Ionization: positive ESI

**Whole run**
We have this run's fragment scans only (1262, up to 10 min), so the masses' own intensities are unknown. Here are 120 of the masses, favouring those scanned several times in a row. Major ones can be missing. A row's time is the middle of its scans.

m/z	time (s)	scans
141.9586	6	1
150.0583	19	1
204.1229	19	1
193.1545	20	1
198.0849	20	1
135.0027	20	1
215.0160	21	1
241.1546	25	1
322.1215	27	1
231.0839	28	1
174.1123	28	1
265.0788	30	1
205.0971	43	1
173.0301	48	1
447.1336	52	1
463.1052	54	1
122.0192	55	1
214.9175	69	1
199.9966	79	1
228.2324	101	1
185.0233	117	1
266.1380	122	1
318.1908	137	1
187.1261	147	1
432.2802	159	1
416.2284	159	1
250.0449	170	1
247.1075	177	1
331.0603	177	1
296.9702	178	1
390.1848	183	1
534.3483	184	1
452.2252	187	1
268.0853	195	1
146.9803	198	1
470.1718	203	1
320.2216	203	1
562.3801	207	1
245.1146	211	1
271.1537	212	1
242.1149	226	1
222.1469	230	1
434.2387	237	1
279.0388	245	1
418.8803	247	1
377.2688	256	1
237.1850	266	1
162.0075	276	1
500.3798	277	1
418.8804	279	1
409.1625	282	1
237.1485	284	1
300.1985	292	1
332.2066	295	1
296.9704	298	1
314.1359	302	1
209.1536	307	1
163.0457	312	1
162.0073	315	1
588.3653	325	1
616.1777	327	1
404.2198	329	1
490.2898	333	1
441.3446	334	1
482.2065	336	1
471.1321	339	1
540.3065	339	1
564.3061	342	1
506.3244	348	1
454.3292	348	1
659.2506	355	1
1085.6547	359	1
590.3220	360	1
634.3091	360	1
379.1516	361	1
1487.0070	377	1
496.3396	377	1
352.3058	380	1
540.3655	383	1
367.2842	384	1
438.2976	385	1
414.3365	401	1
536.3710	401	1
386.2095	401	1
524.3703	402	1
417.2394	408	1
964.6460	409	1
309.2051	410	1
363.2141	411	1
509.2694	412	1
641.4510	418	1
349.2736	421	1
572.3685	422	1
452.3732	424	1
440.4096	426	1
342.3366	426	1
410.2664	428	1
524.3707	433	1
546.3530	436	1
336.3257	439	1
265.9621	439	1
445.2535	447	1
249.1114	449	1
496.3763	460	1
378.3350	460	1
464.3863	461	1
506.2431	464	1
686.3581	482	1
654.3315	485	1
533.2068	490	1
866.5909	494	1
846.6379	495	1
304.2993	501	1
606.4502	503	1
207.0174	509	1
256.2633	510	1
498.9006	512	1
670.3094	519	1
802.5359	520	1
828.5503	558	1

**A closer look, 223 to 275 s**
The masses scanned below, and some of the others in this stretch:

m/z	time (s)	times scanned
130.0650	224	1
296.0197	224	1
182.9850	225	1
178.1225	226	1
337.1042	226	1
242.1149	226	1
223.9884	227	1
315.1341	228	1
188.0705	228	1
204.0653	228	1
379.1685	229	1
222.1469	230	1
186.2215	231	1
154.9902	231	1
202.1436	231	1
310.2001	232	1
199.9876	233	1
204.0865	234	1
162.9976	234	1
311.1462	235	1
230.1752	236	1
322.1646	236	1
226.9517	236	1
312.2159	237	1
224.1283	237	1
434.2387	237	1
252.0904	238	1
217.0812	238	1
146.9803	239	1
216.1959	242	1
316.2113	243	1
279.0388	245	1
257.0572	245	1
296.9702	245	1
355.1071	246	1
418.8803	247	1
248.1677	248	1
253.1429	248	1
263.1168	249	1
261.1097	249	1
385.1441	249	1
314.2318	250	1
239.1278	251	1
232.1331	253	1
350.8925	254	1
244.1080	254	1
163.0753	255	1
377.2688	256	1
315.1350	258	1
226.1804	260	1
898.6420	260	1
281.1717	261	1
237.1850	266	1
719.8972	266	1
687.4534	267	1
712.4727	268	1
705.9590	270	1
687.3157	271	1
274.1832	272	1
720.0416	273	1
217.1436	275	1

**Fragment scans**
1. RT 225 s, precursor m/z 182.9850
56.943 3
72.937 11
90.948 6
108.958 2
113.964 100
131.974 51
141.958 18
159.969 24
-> Reads as inorganic or metal-containing ion.

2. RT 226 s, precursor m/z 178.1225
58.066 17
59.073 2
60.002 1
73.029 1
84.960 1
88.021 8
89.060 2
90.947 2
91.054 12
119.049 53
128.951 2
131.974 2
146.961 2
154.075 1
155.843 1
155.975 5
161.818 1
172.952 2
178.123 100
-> Ion C11H16NO+, likely [M]+ of C11H16NO; structure open. A better scan would help confirm this.
Peaks:
  58.066 C3H8N+
  91.054 C7H7+ loss of C4H9NO
  119.049 C8H7O+ loss of C3H9N
  178.123 C11H16NO+ (precursor)
Candidates for C11H16NO [M]+, with the chance of each:
  (2-formylphenyl)methyl-trimethylazanium, C[N+](C)(C)Cc1ccccc1C=O, p=0.31
  trimethyl(phenacyl)azanium, C[N+](C)(C)CC(=O)c1ccccc1, p=0.12
  (3-formylphenyl)methyl-trimethylazanium, C[N+](C)(C)Cc1cccc(C=O)c1, p=0.11
  (4-formylphenyl)methyl-trimethylazanium, C[N+](C)(C)Cc1ccc(C=O)cc1, p=0.09
  none of these, p=0.37

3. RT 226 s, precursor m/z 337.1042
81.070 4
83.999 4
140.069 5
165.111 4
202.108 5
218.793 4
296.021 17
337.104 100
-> Tentative composition C18H18NaO5+. A better scan would help confirm this.

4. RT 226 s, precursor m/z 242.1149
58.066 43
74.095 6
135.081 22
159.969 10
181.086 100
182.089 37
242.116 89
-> Tentative composition C13H17NNaO2+. Another ion of the same compound would help confirm this.
Peaks:
  58.066 C3H8N+
  74.095 C4H12N+
  135.081 C9H11O+
  181.086 C11H12NNa+•
  242.116 C13H17NNaO2+ (precursor)

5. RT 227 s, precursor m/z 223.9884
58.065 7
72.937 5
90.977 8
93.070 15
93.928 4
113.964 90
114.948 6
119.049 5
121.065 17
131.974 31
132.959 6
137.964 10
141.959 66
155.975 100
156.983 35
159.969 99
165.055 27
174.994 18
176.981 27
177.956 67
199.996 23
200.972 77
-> Reads as inorganic or metal-containing ion.

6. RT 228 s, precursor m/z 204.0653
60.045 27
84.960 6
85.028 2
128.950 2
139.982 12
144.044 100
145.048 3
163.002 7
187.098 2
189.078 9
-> Ion C11H10NO3+, likely [M+H]+ of C11H9NO3; structure open.
Peaks:
  144.044 C9H6NO+ loss of C2H4O2
Candidates for C11H9NO3 [M+H]+, with the chance of each:
  COC(=O)C(=O)c1c[nH]c2ccccc12, p=0.18
  none of these, p=0.82

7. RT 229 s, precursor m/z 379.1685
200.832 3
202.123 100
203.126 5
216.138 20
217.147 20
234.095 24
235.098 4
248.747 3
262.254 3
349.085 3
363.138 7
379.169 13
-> Tentative composition C19H27N2O4S+. A better scan would help confirm this.
Peaks:
  202.123 C13H16NO+
  216.138 C14H18NO+
  217.147 C14H19NO+•
  234.095 C13H16NOS+
  363.138 C18H23N2O4S+ loss of CH4
  379.169 C19H27N2O4S+ (precursor)
Candidates for C19H28N2O5S [M+H-H2O]+, with the chance of each:
  CC(C)(CO)C(O)C(=O)NCCC(=O)NCCSC(=O)Cc1ccccc1 (in silico), p=0.11
  none of these, p=0.89

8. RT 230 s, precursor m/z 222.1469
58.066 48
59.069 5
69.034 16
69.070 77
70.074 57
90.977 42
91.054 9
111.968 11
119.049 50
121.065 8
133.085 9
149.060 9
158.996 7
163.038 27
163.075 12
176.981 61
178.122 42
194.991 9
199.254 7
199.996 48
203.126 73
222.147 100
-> Tentative composition C11H21NNaO2+. Another ion of the same compound would help confirm this.

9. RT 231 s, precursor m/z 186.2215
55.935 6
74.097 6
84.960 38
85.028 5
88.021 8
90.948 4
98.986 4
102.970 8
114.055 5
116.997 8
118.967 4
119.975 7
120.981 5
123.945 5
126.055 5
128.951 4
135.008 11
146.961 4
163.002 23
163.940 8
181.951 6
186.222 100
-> Tentative composition C12H28N+. This spectrum alone may not be enough to confirm it.

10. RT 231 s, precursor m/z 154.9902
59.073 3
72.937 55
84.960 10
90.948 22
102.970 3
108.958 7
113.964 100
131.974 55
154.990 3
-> Reads as inorganic or metal-containing ion.

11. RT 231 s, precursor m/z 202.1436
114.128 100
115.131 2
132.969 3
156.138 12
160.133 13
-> Likely N-Acetylaminooctanoic acid, CCCCCCC(NC(C)=O)C(=O)O (C10H19NO3, [M+H]+).
Peaks:
  114.128 C7H16N+ loss of C3H4O3
  156.138 C9H18NO+ loss of CH2O2
  160.133 C8H18NO2+ loss of C2H2O
Candidates for C10H19NO3 [M+H]+, with the chance of each:
  N-Acetylaminooctanoic acid, CCCCCCC(NC(C)=O)C(=O)O, p=0.73
  none of these, p=0.27

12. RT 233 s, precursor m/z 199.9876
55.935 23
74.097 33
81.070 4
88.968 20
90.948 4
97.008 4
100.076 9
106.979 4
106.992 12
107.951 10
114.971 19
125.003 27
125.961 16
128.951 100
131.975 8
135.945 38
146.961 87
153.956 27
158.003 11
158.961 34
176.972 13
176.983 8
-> Reads as inorganic or metal-containing ion.

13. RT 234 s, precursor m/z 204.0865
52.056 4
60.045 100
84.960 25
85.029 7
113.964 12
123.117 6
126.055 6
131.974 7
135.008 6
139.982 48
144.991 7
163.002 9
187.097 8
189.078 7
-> Tentative composition C8H14NO5+. This spectrum alone may not be enough to confirm it.
Peaks:
  60.045 C2H6NO+
  85.029 C4H5O2+
  126.055 C6H8NO2+ loss of C2H6O3
Candidates, with the chance of each:
  N-acetylglucosamine, CC(=O)NC1C(O)OC(CO)C(O)C1O as [M+H-H2O]+, p=0.28
  CC1=NC2C(O1)OC(CO)C(O)C2O as [M+H]+, p=0.04
  N-Acetyl-D-Mannosamine, CC(=O)NC(C=O)C(O)C(O)C(O)CO as [M+H-H2O]+, p=0.03
  none of these, p=0.65

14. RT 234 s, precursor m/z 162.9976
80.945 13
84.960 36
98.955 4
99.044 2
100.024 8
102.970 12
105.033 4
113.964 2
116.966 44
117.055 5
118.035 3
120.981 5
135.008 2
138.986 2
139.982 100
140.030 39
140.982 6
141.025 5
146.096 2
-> Reads as inorganic or metal-containing ion. A better scan would help confirm this.

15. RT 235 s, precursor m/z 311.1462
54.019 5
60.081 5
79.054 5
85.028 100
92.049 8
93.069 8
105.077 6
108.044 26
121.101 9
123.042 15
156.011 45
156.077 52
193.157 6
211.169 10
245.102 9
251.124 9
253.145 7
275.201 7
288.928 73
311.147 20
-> The ion at 156.077 would be the monomer if this is a proton-bound dimer. Low-mass fragments fit 156.077 C6H10N3O2+, 121.101 C9H13+, 108.044 C6H6NO+, 93.069 C7H9+, 92.049 C6H6N+, 85.028 C4H5O2+, 79.054 C6H7+, 60.081 C3H10N+. Often a marker: 85.028 (the acylcarnitine marker); isomers are possible.

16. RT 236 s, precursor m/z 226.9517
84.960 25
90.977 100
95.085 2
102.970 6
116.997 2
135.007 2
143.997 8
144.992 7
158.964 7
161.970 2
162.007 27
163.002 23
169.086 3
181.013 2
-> Reads as salt cluster ion.

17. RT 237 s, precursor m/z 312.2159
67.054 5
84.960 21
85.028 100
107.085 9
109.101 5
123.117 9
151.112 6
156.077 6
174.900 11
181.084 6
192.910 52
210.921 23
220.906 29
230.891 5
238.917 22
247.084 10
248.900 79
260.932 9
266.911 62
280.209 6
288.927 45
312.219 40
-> Low-mass fragments fit 151.112 C10H15O+, 123.117 C9H15+, 109.101 C8H13+, 107.085 C8H11+, 85.028 C4H5O2+.

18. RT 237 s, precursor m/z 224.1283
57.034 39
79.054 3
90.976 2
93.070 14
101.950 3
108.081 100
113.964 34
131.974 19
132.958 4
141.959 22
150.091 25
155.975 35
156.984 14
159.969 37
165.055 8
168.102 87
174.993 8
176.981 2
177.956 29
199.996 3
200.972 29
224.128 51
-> Tentative composition C12H18NO3+.
Peaks:
  57.034 C3H5O+
  93.070 C7H9+
  108.081 C7H10N+
  150.091 C9H12NO+ loss of C3H6O2
  165.055 C9H9O3+ loss of C3H9N
  168.102 C9H14NO2+ loss of C3H4O
  224.128 C12H18NO3+ (precursor)

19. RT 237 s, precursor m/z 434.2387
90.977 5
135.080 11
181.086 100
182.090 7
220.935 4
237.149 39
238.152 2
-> Ion C20H36NO9+, likely [M+NH4]+ of C20H32O9; structure open.
Peaks:
  135.080 C9H11O+
  181.086 C10H13O3+
  237.149 C14H21O3+

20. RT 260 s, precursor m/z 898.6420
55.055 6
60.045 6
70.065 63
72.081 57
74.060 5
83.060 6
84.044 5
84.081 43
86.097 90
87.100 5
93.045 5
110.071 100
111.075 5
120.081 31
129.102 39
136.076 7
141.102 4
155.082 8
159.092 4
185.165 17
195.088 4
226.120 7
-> Low-mass fragments fit 155.082 C7H11N2O2+, 136.076 C8H10NO+, 129.102 C6H13N2O+, 120.081 C8H10N+, 110.071 C5H8N3+, 93.045 C5H5N2+, 86.097 C5H12N+, 84.081 C5H10N+, 83.060 C4H7N2+, 72.081 C4H10N+, 70.065 C4H8N+, 60.045 C2H6NO+, 55.055 C4H7+. Often a marker: 120.081 (phenylalanine immonium), 110.071 (histidine immonium), 86.097 (leucine or isoleucine immonium); isomers are possible.

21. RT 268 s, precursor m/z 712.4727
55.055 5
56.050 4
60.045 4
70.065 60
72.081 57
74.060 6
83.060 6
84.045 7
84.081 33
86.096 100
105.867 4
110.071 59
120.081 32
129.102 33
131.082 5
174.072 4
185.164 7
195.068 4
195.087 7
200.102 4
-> Low-mass fragments fit 131.082 C5H11N2O2+, 129.102 C6H13N2O+, 120.081 C8H10N+, 110.071 C5H8N3+, 86.096 C5H12N+, 84.081 C5H10N+, 84.045 C4H6NO+, 83.060 C4H7N2+, 74.060 C3H8NO+, 72.081 C4H10N+, 70.065 C4H8N+. Often a marker: 120.081 (phenylalanine immonium), 110.071 (histidine immonium), 86.096 (leucine or isoleucine immonium); isomers are possible. Candidate ion formulas, none certain: C37H66N3O10+, score 0.14.

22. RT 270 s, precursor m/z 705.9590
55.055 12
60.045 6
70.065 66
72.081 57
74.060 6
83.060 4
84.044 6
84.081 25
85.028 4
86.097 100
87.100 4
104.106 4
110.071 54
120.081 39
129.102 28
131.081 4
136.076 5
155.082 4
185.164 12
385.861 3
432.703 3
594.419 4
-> Low-mass fragments fit 136.076 C8H10NO+, 129.102 C6H13N2O+, 120.081 C8H10N+, 110.071 C5H8N3+, 86.097 C5H12N+, 84.081 C5H10N+, 84.044 C4H6NO+, 74.060 C3H8NO+, 72.081 C4H10N+, 70.065 C4H8N+, 60.045 C2H6NO+, 55.055 C4H7+. Often a marker: 120.081 (phenylalanine immonium), 110.071 (histidine immonium), 86.097 (leucine or isoleucine immonium); isomers are possible.

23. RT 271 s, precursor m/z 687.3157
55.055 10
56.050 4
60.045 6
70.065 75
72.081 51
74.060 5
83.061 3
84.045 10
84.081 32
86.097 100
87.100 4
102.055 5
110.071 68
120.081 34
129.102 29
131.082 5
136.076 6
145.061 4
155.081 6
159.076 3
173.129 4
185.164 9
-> Low-mass fragments fit 155.081 C7H11N2O2+, 136.076 C8H10NO+, 131.082 C5H11N2O2+, 129.102 C6H13N2O+, 120.081 C8H10N+, 110.071 C5H8N3+, 102.055 C4H8NO2+, 86.097 C5H12N+, 84.081 C5H10N+, 84.045 C4H6NO+, 72.081 C4H10N+, 70.065 C4H8N+, 60.045 C2H6NO+, 55.055 C4H7+. Often a marker: 120.081 (phenylalanine immonium), 110.071 (histidine immonium), 86.097 (leucine or isoleucine immonium); isomers are possible.

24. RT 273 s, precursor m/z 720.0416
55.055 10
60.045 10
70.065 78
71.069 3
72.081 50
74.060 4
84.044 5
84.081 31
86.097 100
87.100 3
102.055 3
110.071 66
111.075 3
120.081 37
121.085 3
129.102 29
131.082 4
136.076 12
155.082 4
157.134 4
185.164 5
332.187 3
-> Low-mass fragments fit 136.076 C8H10NO+, 129.102 C6H13N2O+, 120.081 C8H10N+, 110.071 C5H8N3+, 86.097 C5H12N+, 84.081 C5H10N+, 72.081 C4H10N+, 70.065 C4H8N+, 60.045 C2H6NO+, 55.055 C4H7+. Often a marker: 120.081 (phenylalanine immonium), 110.071 (histidine immonium), 86.097 (leucine or isoleucine immonium); isomers are possible.

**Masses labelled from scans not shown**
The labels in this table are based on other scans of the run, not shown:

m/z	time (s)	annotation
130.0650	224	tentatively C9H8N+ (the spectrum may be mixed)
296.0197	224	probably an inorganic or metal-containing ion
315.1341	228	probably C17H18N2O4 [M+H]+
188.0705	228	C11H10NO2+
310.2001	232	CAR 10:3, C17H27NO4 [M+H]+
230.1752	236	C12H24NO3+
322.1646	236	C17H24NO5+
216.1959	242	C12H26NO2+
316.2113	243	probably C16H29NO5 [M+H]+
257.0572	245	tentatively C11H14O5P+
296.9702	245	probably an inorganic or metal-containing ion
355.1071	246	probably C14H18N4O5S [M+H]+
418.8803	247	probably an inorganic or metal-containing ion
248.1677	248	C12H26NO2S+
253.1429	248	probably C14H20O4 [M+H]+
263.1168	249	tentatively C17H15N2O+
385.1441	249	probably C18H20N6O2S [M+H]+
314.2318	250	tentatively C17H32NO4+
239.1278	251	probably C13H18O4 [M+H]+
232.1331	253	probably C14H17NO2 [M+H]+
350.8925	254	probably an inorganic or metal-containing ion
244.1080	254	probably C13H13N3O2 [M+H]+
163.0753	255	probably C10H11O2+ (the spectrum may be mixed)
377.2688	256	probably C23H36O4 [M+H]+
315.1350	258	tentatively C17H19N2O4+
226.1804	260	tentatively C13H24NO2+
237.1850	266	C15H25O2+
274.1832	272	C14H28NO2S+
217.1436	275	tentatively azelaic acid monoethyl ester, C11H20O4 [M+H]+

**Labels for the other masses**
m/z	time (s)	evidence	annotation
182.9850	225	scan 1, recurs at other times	probably an inorganic or metal-containing ion (perhaps background, or a peak's tail)
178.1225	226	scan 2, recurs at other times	probably C11H16NO [M]+ (perhaps background, or a peak's tail)
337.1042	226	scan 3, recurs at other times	tentatively C18H18NaO5+ (perhaps background, or a peak's tail)
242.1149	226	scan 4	tentatively C13H17NNaO2+
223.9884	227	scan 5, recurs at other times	probably an inorganic or metal-containing ion (perhaps background, or a peak's tail)
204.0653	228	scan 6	probably C11H9NO3 [M+H]+
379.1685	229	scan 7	tentatively C19H27N2O4S+
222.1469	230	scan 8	tentatively C11H21NNaO2+
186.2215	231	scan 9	tentatively C12H28N+
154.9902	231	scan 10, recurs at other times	probably an inorganic or metal-containing ion (perhaps background, or a peak's tail)
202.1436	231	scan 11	likely N-Acetylaminooctanoic acid, C10H19NO3 [M+H]+
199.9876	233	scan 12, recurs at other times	probably an inorganic or metal-containing ion (perhaps background, or a peak's tail)
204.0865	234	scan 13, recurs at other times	tentatively C8H14NO5+ (perhaps background, or a peak's tail)
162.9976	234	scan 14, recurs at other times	probably an inorganic or metal-containing ion (perhaps background, or a peak's tail)
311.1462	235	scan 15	unassigned
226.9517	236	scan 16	probably a salt cluster ion
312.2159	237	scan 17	unassigned
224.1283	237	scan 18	tentatively C12H18NO3+
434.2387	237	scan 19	probably C20H32O9 [M+NH4]+
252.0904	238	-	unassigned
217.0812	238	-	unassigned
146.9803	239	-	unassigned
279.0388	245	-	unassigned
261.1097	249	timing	probably [M+Na]+ of the molecule that gives 239.1278 (C13H18O4)
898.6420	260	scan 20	unassigned
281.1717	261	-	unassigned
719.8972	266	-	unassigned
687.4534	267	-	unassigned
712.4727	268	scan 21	unassigned
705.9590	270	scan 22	unassigned
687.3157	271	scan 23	unassigned
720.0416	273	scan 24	unassigned

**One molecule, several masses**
- At 251 s, 2 masses probably come from one molecule, C13H18O4: 239.1278 [M+H]+ and 261.1097 [M+Na]+.